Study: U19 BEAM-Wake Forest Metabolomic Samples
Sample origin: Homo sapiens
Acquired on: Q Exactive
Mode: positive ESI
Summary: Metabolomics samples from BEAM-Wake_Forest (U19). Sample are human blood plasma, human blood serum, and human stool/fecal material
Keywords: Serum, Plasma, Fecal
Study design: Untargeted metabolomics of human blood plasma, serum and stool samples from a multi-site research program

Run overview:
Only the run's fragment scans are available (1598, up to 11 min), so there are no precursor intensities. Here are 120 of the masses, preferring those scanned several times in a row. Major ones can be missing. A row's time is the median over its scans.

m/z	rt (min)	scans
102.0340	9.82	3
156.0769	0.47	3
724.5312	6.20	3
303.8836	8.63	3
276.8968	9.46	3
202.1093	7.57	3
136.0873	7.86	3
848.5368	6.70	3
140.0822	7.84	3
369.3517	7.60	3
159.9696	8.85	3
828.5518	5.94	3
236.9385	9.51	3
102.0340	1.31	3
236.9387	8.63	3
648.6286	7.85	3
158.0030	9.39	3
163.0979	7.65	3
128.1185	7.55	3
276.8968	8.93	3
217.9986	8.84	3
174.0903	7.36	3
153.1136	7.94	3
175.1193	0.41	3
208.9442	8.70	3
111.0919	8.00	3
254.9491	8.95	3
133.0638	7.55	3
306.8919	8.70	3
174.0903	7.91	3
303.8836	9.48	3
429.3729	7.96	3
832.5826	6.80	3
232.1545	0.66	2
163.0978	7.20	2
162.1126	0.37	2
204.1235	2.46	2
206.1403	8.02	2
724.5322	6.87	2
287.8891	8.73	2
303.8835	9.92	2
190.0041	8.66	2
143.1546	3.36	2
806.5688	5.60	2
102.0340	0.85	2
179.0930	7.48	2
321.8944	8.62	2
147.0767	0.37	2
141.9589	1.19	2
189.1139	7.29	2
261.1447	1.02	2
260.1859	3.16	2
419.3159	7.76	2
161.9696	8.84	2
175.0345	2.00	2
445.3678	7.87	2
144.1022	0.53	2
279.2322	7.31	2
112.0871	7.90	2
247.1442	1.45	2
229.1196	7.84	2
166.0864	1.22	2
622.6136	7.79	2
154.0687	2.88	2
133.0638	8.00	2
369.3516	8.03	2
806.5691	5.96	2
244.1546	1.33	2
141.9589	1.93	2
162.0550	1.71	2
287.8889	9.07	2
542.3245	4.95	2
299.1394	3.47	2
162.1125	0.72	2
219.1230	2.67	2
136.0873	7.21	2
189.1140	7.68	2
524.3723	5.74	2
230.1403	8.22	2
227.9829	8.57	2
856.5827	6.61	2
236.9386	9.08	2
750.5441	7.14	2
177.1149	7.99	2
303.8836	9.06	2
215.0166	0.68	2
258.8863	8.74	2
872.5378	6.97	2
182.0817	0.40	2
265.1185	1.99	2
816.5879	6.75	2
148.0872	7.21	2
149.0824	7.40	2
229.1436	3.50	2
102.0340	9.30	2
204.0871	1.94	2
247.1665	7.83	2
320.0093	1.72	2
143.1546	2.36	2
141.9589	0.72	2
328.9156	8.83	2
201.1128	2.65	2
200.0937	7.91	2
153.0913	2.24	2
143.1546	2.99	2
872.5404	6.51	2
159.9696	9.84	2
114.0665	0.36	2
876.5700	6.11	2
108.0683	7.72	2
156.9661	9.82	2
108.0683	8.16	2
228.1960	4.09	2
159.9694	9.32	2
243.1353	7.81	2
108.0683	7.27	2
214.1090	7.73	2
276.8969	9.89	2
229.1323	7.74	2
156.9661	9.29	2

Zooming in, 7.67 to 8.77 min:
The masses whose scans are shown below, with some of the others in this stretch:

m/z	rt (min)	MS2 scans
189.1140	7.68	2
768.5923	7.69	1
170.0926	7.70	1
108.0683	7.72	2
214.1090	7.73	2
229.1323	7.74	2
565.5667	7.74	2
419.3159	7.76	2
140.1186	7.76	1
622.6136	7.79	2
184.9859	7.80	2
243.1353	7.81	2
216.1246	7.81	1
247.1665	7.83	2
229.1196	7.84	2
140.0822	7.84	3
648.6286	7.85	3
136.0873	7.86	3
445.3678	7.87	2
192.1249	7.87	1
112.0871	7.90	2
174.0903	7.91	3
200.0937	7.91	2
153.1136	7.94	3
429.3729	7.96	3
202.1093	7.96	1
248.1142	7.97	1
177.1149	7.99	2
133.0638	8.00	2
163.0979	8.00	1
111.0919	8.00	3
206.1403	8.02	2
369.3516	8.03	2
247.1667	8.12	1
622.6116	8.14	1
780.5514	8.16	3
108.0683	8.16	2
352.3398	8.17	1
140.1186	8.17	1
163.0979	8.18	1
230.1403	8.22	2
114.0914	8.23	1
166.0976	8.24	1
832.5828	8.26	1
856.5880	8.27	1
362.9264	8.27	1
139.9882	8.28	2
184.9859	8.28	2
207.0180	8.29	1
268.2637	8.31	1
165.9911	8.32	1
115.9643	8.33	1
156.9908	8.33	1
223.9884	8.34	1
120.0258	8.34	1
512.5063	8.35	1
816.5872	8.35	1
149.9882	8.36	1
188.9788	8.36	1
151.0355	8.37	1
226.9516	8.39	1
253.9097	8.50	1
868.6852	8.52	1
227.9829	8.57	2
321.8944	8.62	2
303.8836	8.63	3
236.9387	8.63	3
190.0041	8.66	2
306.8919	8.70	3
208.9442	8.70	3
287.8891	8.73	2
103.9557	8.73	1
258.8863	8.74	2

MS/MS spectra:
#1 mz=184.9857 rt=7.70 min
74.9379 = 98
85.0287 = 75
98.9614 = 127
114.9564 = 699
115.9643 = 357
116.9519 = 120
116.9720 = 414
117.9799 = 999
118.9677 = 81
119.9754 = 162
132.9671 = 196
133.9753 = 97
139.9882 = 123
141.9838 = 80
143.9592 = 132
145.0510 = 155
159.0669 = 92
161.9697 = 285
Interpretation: Reads as inorganic or metal-containing ion. This scan alone may not settle the call.

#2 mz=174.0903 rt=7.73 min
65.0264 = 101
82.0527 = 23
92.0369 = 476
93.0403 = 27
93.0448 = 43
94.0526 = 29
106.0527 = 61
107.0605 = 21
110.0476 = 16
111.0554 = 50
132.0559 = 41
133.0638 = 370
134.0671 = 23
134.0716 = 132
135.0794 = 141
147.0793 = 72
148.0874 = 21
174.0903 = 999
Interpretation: Neutral losses: HCN to 147.0793. Low-mass fragments fit 134.0716 C7H8N3+, 132.0559 C7H6N3+. No formula scored well. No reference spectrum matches.

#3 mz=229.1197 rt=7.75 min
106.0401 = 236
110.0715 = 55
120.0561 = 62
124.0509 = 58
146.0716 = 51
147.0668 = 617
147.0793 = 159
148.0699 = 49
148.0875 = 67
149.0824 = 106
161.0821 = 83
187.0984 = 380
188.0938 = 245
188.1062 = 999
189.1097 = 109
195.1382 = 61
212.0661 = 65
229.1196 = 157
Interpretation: Best ion formula, uncertain: C11H13N6+. This spectrum alone may not be enough to confirm it.
Annotated peaks: 106.0401 C5H4N3+ loss of C6H9N3 | 110.0715 C5H8N3+ loss of C6H5N3 | 120.0561 C6H6N3+ loss of C5H7N3 | 146.0716 C8H8N3+ loss of C3H5N3 | 147.0668 C7H7N4+ loss of C4H6N2 | 147.0793 C8H9N3+• | 148.0875 C8H10N3+ loss of C3H3N3 | 149.0824 C7H9N4+ loss of C4H4N2 | 161.0821 C8H9N4+ loss of C3H4N2 | 187.0984 C10H11N4+ loss of CH2N2 | 188.0938 C9H10N5+ loss of C2H3N | 188.1062 C10H12N4+• | 229.1196 C11H13N6+ (precursor)

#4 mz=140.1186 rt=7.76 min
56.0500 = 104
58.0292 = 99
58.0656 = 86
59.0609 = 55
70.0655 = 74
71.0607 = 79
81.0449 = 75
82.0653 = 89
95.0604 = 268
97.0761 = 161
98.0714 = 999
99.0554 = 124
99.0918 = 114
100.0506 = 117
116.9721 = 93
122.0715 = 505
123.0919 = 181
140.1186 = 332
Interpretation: Ion C7H14N3+, likely [M+H]+ of C7H13N3; structure open.
Annotated peaks: 56.0500 C3H6N+ loss of C4H8N2 | 58.0656 C3H8N+ loss of C4H6N2 | 59.0609 C2H7N2+ loss of C5H7N | 70.0655 C4H8N+ loss of C3H6N2 | 71.0607 C3H7N2+ loss of C4H7N | 81.0449 C4H5N2+ loss of C3H9N | 82.0653 C5H8N+ loss of C2H6N2 | 95.0604 C5H7N2+ loss of C2H7N | 97.0761 C5H9N2+ loss of C2H5N | 98.0714 C4H8N3+ loss of C3H6 | 99.0918 C5H11N2+ loss of C2H3N | 123.0919 C7H11N2+ loss of NH3 | 140.1186 C7H14N3+ (precursor)

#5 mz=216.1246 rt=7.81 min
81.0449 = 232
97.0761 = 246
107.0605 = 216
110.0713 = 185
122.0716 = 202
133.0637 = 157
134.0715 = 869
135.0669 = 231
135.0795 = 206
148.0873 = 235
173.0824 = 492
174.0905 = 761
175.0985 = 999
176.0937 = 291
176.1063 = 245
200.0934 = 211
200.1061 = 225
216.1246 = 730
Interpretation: Composition C11H14N5+; not identified further. This scan alone may not settle the call.
Annotated peaks: 81.0449 C4H5N2+ loss of C7H9N3 | 97.0761 C5H9N2+ loss of C6H5N3 | 107.0605 C6H7N2+ loss of C5H7N3 | 110.0713 C5H8N3+ loss of C6H6N2 | 122.0716 C6H8N3+ loss of C5H6N2 | 133.0637 C7H7N3+• | 134.0715 C7H8N3+ loss of C4H6N2 | 135.0669 C6H7N4+ loss of C5H7N | 135.0795 C7H9N3+• | 148.0873 C8H10N3+ loss of C3H4N2 | 173.0824 C9H9N4+ loss of C2H5N | 174.0905 C9H10N4+• | 175.0985 C9H11N4+ loss of C2H3N | 176.0937 C8H10N5+ loss of C3H4 | 176.1063 C9H12N4+• | 200.0934 C10H10N5+ loss of CH4 | 200.1061 C11H12N4+• | 216.1246 C11H14N5+ (precursor)

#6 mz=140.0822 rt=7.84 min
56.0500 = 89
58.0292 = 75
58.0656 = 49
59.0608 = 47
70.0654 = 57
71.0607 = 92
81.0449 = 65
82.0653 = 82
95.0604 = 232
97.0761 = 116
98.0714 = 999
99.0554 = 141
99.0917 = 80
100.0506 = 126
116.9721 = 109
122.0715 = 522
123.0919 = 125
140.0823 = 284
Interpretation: Ion C6H10N3O+, likely [M+H]+ of C6H9N3O; structure open.
Annotated peaks: 56.0500 C3H6N+ loss of C3H4N2O | 58.0292 C2H4NO+ loss of C4H6N2 | 58.0656 C3H8N+ loss of C3H2N2O | 59.0608 C2H7N2+ loss of C4H3NO | 70.0654 C4H8N+ loss of C2H2N2O | 71.0607 C3H7N2+ loss of C3H3NO | 81.0449 C4H5N2+ loss of C2H5NO | 82.0653 C5H8N+ loss of CH2N2O | 95.0604 C5H7N2+ loss of CH3NO | 97.0761 C5H9N2+ loss of HNCO | 98.0714 C4H8N3+ loss of C2H2O | 99.0554 C4H7N2O+ loss of C2H3N | 100.0506 C3H6N3O+ loss of C3H4 | 122.0715 C6H8N3+ loss of H2O | 140.0823 C6H10N3O+ (precursor)

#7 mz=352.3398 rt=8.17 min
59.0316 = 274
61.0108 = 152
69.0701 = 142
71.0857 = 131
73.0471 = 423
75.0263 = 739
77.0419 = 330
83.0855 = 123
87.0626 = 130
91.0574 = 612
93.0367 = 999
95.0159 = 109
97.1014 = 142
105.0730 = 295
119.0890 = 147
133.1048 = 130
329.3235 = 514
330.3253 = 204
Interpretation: Low-mass fragments fit 97.1014 C7H13+, 83.0855 C6H11+, 71.0857 C5H11+, 69.0701 C5H9+. No formula scored well. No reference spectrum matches.

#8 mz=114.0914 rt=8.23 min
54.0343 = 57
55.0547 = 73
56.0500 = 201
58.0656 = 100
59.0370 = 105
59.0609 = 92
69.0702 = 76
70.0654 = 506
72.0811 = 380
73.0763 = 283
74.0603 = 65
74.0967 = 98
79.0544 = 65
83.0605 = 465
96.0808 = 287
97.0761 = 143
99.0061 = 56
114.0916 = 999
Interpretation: Ion C6H12NO+, likely [M+H]+ of C6H11NO; structure open.
Annotated peaks: 54.0343 C3H4N+ loss of C3H8O | 55.0547 C4H7+ loss of C2H5NO | 56.0500 C3H6N+ loss of C3H6O | 58.0656 C3H8N+ loss of C3H4O | 69.0702 C5H9+ loss of CH3NO | 70.0654 C4H8N+ loss of C2H4O | 72.0811 C4H10N+ loss of C2H2O | 74.0603 C3H8NO+ loss of C3H4 | 79.0544 C6H7+ loss of H2O + NH3 | 96.0808 C6H10N+ loss of H2O | 114.0916 C6H12NO+ (precursor)

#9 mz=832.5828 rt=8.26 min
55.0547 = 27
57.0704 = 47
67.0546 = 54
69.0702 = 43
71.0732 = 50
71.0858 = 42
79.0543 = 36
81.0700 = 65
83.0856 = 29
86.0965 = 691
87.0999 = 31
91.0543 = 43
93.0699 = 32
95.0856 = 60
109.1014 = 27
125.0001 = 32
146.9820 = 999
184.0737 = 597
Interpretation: Best ion formula, uncertain: C46H84NNaO8P+. Likely class: Glycerophospholipids.
Annotated peaks: 57.0704 C4H9+ | 67.0546 C5H7+ | 69.0702 C5H9+ | 71.0858 C5H11+ | 81.0700 C6H9+ | 86.0965 C5H12N+ | 91.0543 C7H7+ | 95.0856 C7H11+ | 146.9820 C2H5NaO4P+

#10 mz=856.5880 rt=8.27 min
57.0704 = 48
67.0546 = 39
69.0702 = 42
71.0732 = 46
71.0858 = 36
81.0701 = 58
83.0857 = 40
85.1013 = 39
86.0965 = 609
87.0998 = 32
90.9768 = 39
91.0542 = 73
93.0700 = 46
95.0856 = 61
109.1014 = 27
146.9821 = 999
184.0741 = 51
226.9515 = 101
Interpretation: Low-mass fragments fit 95.0856 C7H11+, 91.0542 C7H7+, 86.0965 C5H12N+, 81.0701 C6H9+. No formula scored well. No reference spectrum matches.

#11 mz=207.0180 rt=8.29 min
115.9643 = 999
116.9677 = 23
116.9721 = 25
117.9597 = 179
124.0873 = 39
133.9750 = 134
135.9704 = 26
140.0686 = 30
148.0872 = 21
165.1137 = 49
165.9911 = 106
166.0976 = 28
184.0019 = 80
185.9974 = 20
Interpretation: Reads as inorganic or metal-containing ion.

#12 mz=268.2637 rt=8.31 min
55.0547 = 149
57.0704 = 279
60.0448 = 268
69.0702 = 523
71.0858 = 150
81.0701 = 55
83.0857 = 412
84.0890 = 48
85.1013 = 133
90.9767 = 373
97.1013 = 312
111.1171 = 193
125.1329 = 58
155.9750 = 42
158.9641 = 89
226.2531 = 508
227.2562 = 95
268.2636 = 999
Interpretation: Best ion formula, uncertain: C17H34NO+.
Annotated peaks: 55.0547 C4H7+ | 57.0704 C4H9+ | 60.0448 C2H6NO+ | 69.0702 C5H9+ loss of C12H25NO | 71.0858 C5H11+ loss of C12H23NO | 81.0701 C6H9+ loss of C11H25NO | 83.0857 C6H11+ loss of C11H23NO | 85.1013 C6H13+ loss of C11H21NO | 97.1013 C7H13+ loss of C10H21NO | 111.1171 C8H15+ loss of C9H19NO | 125.1329 C9H17+ loss of C8H17NO | 226.2531 C15H32N+ loss of C2H2O | 268.2636 C17H34NO+ (precursor)

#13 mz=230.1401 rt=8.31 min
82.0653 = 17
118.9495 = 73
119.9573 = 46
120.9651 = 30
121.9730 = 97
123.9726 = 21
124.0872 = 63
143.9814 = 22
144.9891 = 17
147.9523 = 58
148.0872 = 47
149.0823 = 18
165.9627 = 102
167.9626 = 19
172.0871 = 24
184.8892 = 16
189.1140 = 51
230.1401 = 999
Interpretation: Best ion formula, uncertain: C12H16N5+. This scan alone may not settle the call.

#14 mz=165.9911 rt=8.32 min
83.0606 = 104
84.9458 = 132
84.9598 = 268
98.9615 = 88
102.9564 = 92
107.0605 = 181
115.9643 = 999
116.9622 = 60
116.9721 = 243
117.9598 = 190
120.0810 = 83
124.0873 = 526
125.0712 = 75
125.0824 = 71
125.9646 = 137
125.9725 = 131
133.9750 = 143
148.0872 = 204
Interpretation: Reads as inorganic or metal-containing ion. This scan alone may not settle the call.

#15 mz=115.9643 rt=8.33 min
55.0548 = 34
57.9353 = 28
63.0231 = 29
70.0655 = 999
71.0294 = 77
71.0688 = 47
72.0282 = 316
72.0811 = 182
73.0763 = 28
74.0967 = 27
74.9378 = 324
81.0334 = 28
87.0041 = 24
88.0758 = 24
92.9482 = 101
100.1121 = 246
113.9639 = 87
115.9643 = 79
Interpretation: No formula scored well. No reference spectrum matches.

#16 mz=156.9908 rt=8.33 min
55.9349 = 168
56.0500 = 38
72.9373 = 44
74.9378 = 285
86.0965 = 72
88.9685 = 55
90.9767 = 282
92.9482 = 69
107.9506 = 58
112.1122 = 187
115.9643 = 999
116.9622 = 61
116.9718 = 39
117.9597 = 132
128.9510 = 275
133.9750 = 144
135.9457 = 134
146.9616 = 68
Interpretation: Reads as inorganic or metal-containing ion.

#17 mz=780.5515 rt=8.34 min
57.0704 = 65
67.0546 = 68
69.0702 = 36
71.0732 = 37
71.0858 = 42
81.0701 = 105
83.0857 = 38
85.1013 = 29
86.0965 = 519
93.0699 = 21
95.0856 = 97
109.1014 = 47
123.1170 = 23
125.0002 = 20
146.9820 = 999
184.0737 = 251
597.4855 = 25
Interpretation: Best ion formula, uncertain: C44H79NO8P+. Some main peaks are unassigned, so the spectrum may be mixed.

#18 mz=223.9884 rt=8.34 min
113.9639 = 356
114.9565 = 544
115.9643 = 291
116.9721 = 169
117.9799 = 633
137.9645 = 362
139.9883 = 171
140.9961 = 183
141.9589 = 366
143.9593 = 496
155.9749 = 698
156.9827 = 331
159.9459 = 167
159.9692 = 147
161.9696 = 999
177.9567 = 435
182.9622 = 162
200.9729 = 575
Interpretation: Reads as inorganic or metal-containing ion.

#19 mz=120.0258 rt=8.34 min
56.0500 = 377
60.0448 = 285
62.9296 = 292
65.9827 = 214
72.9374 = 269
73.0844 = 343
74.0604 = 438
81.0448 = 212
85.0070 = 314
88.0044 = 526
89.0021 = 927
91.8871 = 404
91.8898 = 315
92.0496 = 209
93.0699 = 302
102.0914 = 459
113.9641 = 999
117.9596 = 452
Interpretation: No formula scored well. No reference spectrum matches.

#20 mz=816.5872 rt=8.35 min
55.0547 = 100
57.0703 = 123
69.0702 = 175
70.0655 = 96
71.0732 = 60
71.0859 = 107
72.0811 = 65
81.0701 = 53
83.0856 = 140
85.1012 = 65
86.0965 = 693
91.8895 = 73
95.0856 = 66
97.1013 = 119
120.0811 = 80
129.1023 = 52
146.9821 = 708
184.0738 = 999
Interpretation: Best ion formula, uncertain: C48H83NO7P+. This ion alone may not settle the call.
Annotated peaks: 55.0547 C4H7+ | 57.0703 C4H9+ | 69.0702 C5H9+ | 70.0655 C4H8N+ | 71.0859 C5H11+ | 72.0811 C4H10N+ | 81.0701 C6H9+ | 83.0856 C6H11+ | 85.1012 C6H13+ | 86.0965 C5H12N+ | 95.0856 C7H11+ | 97.1013 C7H13+ | 120.0811 C8H10N+ | 184.0738 C5H15NO4P+

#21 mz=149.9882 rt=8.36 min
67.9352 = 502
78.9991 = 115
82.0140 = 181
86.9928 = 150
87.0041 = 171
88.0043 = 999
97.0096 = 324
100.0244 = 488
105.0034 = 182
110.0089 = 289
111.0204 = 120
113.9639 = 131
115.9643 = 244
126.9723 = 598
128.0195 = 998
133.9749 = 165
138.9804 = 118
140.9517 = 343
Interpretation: Reads as inorganic or metal-containing ion. This scan alone may not settle the call.

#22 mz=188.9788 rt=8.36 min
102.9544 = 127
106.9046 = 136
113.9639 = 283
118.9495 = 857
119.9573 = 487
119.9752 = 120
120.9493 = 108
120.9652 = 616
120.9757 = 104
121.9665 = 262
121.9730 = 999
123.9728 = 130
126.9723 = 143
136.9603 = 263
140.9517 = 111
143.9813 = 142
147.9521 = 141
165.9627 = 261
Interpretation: Reads as inorganic or metal-containing ion.

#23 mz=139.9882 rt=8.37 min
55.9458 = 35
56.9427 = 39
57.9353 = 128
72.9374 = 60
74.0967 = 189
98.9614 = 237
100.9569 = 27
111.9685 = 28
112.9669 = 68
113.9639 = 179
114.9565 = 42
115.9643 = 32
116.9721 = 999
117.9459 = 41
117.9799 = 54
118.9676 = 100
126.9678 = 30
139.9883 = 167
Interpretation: Reads as inorganic or metal-containing ion.

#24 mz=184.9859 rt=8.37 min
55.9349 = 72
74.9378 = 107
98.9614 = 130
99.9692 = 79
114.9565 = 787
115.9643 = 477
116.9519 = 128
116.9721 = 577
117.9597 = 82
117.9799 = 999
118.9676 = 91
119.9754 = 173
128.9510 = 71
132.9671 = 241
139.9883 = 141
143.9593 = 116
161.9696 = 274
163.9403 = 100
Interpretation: Reads as inorganic or metal-containing ion.

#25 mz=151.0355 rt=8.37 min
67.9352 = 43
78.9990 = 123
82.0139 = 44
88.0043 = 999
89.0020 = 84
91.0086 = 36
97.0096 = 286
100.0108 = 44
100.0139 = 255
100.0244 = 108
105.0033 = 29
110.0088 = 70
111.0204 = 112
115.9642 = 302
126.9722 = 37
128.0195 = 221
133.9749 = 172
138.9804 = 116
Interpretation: Likely magnesium adduct ion: MgC5H7N2O2+. This scan alone may not settle the call.

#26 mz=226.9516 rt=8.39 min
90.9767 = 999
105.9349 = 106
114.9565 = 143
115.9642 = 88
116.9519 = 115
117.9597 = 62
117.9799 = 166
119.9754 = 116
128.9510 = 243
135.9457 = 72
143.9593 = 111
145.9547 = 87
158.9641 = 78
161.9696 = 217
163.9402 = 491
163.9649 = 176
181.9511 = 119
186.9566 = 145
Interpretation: Reads as salt cluster ion.

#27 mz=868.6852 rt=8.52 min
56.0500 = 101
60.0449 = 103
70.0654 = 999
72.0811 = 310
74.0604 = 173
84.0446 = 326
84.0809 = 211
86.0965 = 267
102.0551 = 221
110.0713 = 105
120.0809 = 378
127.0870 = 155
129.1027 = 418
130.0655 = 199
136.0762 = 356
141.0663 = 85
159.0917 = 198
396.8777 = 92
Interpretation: Low-mass fragments fit 159.0917 C10H11N2+, 141.0663 C6H9N2O2+, 136.0762 C8H10NO+, 130.0655 C9H8N+, 129.1027 C6H13N2O+, 127.0870 C6H11N2O+, 120.0809 C8H10N+, 110.0713 C5H8N3+, 102.0551 C4H8NO2+, 86.0965 C5H12N+, 84.0809 C5H10N+, 84.0446 C4H6NO+, 74.0604 C3H8NO+, 72.0811 C4H10N+, 70.0654 C4H8N+, 60.0449 C2H6NO+, 56.0500 C3H6N+. No formula scored well. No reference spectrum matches.

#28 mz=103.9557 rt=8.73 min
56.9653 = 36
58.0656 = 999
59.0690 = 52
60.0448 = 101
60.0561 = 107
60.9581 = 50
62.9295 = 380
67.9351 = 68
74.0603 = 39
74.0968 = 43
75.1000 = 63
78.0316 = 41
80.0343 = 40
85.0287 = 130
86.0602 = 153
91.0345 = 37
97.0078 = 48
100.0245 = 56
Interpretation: No formula scored well. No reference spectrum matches.

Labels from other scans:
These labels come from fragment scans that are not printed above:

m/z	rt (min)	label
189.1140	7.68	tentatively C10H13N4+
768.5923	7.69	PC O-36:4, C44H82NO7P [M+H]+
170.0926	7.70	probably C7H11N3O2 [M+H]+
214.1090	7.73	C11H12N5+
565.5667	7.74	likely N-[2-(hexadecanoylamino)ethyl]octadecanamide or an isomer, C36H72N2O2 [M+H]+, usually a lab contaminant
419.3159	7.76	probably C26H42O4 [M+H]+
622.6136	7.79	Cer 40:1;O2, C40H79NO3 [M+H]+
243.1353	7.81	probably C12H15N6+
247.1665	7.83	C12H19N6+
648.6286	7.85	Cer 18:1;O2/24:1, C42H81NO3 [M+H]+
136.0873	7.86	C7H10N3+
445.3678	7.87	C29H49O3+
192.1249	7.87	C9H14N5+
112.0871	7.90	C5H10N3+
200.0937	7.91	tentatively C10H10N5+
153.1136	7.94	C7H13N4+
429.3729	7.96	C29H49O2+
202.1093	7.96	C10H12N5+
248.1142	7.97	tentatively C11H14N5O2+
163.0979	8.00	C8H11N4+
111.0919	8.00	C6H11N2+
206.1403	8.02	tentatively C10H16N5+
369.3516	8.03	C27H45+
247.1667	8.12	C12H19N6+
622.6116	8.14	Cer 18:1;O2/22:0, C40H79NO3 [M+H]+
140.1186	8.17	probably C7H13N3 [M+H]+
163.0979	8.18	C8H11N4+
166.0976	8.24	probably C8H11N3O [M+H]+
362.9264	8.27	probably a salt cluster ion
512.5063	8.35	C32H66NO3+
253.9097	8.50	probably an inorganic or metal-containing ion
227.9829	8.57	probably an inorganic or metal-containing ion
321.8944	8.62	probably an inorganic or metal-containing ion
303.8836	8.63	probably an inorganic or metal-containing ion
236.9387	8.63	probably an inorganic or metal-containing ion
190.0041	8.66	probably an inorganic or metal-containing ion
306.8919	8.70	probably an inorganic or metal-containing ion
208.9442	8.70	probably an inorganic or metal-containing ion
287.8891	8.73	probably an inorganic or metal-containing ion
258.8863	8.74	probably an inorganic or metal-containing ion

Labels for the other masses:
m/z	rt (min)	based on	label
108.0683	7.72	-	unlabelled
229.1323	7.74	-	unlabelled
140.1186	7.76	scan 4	probably C7H13N3 [M+H]+
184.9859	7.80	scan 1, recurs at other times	probably an inorganic or metal-containing ion (perhaps background, or a peak's tail)
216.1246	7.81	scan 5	probably C11H14N5+
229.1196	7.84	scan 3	tentatively C11H13N6+
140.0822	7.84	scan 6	probably C6H9N3O [M+H]+
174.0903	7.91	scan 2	unlabelled
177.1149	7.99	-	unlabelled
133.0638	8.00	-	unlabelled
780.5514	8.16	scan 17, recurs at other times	tentatively C44H79NO8P+ (the spectrum may be mixed) (perhaps background, or a peak's tail)
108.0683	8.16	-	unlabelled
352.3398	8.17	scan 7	unlabelled
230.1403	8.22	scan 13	tentatively C12H16N5+
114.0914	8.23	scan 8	probably C6H11NO [M+H]+
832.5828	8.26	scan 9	tentatively C46H84NNaO8P+
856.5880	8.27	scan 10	unlabelled
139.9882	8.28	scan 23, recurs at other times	probably an inorganic or metal-containing ion (perhaps background, or a peak's tail)
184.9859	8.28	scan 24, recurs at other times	probably an inorganic or metal-containing ion (perhaps background, or a peak's tail)
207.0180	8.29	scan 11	probably an inorganic or metal-containing ion
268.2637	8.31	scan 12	tentatively C17H34NO+
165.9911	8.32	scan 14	probably an inorganic or metal-containing ion
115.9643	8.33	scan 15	unlabelled
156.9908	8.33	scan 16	probably an inorganic or metal-containing ion
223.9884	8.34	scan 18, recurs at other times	probably an inorganic or metal-containing ion (perhaps background, or a peak's tail)
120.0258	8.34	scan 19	unlabelled
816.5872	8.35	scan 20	tentatively C48H83NO7P+
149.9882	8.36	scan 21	probably an inorganic or metal-containing ion
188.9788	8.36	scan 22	probably an inorganic or metal-containing ion
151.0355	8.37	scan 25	probably a magnesium adduct ion
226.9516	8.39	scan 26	probably a salt cluster ion
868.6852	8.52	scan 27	unlabelled
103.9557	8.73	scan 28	unlabelled